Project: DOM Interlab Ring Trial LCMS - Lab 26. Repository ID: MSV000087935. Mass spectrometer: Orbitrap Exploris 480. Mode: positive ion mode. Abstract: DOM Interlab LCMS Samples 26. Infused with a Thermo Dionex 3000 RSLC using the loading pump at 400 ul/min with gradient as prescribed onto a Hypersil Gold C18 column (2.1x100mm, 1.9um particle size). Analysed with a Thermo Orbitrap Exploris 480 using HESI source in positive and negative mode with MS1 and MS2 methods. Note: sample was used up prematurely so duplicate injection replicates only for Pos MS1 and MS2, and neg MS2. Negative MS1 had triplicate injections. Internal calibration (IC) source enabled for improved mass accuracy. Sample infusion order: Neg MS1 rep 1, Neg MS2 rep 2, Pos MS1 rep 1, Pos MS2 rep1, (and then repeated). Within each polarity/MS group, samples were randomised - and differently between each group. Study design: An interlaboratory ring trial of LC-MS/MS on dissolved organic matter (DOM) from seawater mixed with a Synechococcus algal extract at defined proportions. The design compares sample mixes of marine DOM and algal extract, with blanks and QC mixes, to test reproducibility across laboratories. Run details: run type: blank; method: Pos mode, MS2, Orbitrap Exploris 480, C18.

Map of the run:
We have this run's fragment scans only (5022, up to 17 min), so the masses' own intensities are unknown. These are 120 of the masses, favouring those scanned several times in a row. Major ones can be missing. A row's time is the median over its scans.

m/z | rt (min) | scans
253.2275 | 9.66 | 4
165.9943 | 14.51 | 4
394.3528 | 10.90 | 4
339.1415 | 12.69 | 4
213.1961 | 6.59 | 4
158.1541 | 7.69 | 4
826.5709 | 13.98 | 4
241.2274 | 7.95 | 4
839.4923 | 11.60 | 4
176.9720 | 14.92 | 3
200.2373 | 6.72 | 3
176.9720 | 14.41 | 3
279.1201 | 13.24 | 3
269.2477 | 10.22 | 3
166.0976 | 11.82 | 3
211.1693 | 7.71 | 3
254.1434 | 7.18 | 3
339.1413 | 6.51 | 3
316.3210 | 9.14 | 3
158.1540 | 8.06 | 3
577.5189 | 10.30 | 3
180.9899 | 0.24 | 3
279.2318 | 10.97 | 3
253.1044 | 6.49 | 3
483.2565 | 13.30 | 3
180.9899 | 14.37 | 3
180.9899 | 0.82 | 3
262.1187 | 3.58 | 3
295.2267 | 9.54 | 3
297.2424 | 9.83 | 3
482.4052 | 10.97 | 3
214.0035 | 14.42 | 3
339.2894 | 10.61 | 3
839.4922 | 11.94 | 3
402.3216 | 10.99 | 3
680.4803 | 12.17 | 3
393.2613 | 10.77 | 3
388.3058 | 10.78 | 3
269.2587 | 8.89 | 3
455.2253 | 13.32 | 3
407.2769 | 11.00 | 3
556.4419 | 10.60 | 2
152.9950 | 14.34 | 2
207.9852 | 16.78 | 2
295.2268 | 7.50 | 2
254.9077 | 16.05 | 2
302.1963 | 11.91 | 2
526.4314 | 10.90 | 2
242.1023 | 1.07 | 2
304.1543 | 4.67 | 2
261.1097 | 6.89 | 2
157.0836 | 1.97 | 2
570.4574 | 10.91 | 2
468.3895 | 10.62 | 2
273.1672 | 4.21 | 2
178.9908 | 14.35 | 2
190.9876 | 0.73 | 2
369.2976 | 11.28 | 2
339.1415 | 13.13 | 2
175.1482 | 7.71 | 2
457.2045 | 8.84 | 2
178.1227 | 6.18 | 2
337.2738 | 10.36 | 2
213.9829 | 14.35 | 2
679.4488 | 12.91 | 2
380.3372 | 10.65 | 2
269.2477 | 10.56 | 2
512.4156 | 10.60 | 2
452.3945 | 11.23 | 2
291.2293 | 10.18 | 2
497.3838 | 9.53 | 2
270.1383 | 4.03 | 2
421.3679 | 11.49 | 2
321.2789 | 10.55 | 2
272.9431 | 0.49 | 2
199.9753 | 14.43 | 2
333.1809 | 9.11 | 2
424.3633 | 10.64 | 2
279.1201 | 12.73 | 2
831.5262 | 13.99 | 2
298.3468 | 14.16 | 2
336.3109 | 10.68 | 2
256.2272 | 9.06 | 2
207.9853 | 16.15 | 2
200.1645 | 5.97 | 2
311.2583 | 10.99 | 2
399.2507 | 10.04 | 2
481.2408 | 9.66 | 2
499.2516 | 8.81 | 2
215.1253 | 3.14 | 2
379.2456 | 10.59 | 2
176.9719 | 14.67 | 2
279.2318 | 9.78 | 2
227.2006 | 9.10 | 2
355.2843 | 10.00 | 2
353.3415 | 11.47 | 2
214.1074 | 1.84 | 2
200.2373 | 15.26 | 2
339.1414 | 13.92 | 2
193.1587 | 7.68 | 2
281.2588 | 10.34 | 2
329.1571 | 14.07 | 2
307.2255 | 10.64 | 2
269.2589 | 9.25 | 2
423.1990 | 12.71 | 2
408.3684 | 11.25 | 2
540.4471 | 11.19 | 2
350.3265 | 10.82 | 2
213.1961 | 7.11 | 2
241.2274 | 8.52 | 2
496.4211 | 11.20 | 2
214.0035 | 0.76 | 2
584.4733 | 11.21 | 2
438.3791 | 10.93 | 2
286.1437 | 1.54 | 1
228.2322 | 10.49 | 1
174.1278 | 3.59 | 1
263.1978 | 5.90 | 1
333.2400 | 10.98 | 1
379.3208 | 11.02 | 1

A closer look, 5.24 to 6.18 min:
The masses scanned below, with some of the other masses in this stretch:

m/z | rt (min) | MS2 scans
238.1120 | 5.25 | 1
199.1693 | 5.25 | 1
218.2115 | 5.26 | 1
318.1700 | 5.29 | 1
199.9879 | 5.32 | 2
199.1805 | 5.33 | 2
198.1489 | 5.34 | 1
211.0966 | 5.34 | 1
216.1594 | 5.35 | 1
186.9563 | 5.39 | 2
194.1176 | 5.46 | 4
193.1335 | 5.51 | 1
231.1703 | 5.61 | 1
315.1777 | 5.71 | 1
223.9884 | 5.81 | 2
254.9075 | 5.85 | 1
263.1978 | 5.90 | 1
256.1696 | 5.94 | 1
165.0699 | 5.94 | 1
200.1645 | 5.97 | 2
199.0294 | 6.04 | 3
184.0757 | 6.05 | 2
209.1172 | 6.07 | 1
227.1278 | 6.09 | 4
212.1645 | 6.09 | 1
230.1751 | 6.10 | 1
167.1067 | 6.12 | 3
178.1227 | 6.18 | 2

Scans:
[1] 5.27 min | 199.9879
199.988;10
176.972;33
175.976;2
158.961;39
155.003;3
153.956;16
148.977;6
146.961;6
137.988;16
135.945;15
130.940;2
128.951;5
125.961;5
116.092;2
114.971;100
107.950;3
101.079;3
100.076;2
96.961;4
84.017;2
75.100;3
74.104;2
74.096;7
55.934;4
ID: Likely inorganic or metal-containing ion.

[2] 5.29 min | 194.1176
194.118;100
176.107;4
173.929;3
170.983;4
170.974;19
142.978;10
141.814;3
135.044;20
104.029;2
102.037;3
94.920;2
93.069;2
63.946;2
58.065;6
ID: Ion C11H16NO2+, likely [M+H]+ of C11H15NO2; structure open.

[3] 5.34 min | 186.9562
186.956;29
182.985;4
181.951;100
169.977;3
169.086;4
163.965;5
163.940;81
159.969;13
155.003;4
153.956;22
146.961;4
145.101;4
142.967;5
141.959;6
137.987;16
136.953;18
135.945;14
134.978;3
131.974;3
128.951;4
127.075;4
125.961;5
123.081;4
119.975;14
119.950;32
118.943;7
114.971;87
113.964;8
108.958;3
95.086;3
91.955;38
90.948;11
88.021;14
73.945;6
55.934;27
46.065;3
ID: Likely inorganic or metal-containing ion.

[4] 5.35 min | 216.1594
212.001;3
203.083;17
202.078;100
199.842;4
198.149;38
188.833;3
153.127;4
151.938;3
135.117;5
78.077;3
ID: Composition C11H22NO3+; not identified further. This ion alone may not settle the call. Much of the strong signal is not assigned to this ion.

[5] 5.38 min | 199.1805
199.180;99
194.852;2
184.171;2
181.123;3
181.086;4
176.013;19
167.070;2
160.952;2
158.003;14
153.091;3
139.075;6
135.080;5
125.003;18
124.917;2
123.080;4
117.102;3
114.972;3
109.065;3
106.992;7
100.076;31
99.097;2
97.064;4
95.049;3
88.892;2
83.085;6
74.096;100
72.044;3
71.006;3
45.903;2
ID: [M+H]+ of C11H22N2O; a weak lead is 3-cyclohexyl-1,1-diethylurea, CCN(CC)C(=O)NC1CCCCC1 or something close to it. Class: Organic carbonic acids and derivatives.
Peaks:
  199.180: C11H23N2O+ (precursor)
  100.076: C5H10NO+ loss of C6H13N
  83.085: C6H11+
  74.096: C4H12N+
Possible structures for C11H22N2O [M+H]+ (probability):
  3-cyclohexyl-1,1-diethylurea, CCN(CC)C(=O)NC1CCCCC1 0.47
  none of these 0.53

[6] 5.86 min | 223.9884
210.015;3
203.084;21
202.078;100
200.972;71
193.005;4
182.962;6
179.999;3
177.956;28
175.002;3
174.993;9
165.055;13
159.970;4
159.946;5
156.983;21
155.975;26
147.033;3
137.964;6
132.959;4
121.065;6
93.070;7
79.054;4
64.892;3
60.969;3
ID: Likely metal adduct ion.

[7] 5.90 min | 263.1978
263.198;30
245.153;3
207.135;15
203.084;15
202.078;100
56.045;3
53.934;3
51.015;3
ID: Composition C13H23N6+; not identified further. This scan alone may not settle the call. Much of the strong signal is not assigned to this ion.

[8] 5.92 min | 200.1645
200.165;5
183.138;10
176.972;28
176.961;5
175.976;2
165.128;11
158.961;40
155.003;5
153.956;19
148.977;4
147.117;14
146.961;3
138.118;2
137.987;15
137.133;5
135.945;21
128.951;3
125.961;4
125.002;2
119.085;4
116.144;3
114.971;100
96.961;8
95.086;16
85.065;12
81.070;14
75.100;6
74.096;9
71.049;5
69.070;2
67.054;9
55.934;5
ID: Ion formula probably C11H22NO2+. This spectrum alone may not be enough to confirm it. Much of the strong signal is not assigned to this ion.

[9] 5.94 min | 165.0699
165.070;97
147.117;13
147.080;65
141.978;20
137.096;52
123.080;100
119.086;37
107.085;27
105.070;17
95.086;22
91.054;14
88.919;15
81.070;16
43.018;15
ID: By mass alone: 43.018 C2H3O+.

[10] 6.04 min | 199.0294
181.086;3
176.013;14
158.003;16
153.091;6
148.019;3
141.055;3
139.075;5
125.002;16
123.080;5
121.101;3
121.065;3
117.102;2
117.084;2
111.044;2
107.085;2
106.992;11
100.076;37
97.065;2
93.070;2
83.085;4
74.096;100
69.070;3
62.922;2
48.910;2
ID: Not annotated.

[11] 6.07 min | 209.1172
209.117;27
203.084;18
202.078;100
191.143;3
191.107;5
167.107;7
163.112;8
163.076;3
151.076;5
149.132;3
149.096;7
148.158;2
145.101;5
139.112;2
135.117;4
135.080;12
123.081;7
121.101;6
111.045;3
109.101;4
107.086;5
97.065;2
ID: Composition C12H17O3+; not identified further. Much of the strong signal is not assigned to this ion.

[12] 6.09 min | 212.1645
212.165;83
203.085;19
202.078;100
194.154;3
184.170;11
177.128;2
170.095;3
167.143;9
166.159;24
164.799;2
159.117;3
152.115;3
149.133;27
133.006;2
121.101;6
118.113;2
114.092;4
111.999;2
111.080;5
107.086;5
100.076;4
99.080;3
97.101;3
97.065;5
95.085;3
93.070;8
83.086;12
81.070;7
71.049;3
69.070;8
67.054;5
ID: Ion formula probably C12H22NO2+.

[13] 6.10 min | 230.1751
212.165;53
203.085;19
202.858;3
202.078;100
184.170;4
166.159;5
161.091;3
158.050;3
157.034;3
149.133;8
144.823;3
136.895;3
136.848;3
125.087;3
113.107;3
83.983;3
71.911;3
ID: Ion formula probably C12H24NO3+. Much of the strong signal is not assigned to this ion.

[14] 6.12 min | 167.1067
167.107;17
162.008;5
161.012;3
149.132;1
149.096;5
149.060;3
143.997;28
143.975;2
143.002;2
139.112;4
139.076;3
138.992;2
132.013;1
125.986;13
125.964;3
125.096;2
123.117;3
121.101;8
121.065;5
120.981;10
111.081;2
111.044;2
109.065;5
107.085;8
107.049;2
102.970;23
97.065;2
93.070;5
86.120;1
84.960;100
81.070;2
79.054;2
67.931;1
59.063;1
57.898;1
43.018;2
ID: Ion formula probably C10H15O2+. Much of the strong signal is not assigned to this ion.

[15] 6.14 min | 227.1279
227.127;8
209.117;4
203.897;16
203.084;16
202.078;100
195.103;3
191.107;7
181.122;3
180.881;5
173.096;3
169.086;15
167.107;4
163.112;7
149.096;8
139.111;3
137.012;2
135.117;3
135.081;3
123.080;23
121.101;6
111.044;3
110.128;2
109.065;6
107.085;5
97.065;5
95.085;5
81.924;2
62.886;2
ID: Ion C12H19O4+, likely [M+H]+ of C12H18O4; structure open. Much of the strong signal is not assigned to this ion.

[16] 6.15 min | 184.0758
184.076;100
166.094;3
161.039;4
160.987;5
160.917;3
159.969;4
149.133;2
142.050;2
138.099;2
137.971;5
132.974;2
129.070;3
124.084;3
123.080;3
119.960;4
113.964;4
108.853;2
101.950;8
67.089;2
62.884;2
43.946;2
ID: Likely inorganic or metal-containing ion. This scan alone may not settle the call.

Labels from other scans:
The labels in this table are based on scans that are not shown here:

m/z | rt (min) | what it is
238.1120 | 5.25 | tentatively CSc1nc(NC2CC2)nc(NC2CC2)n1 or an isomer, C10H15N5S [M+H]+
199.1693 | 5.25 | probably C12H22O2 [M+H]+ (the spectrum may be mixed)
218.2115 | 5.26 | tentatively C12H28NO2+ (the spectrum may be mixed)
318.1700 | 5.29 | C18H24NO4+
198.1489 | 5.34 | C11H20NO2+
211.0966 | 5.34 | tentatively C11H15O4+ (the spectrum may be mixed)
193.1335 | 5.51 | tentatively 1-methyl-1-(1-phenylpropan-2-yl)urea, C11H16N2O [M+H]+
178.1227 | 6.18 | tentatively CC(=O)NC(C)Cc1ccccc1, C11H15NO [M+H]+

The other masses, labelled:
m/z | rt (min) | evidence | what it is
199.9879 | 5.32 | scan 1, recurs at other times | probably an inorganic or metal-containing ion (perhaps background, or a peak's tail)
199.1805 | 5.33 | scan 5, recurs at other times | tentatively 3-cyclohexyl-1,1-diethylurea or an isomer, C11H22N2O [M+H]+ (perhaps background, or a peak's tail)
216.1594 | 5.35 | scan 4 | probably C11H22NO3+ (the spectrum may be mixed)
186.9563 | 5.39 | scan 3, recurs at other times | probably an inorganic or metal-containing ion (perhaps background, or a peak's tail)
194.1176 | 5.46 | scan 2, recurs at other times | probably C11H15NO2 [M+H]+ (perhaps background, or a peak's tail)
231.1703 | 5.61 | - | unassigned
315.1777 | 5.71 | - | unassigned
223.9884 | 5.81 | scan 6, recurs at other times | probably a metal adduct ion (perhaps background, or a peak's tail)
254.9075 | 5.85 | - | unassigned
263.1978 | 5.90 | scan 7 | probably C13H23N6+ (the spectrum may be mixed)
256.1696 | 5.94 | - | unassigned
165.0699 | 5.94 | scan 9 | unassigned
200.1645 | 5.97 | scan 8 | tentatively C11H22NO2+ (the spectrum may be mixed)
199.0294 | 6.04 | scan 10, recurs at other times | unassigned (perhaps background, or a peak's tail)
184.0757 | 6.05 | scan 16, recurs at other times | probably an inorganic or metal-containing ion (perhaps background, or a peak's tail)
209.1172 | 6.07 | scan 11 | probably C12H17O3+ (the spectrum may be mixed)
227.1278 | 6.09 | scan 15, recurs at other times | probably C12H18O4 [M+H]+ (the spectrum may be mixed) (perhaps background, or a peak's tail)
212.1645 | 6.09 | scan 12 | tentatively C12H22NO2+
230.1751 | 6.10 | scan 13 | tentatively C12H24NO3+ (the spectrum may be mixed)
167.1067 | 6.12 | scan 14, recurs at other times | tentatively C10H15O2+ (the spectrum may be mixed) (perhaps background, or a peak's tail)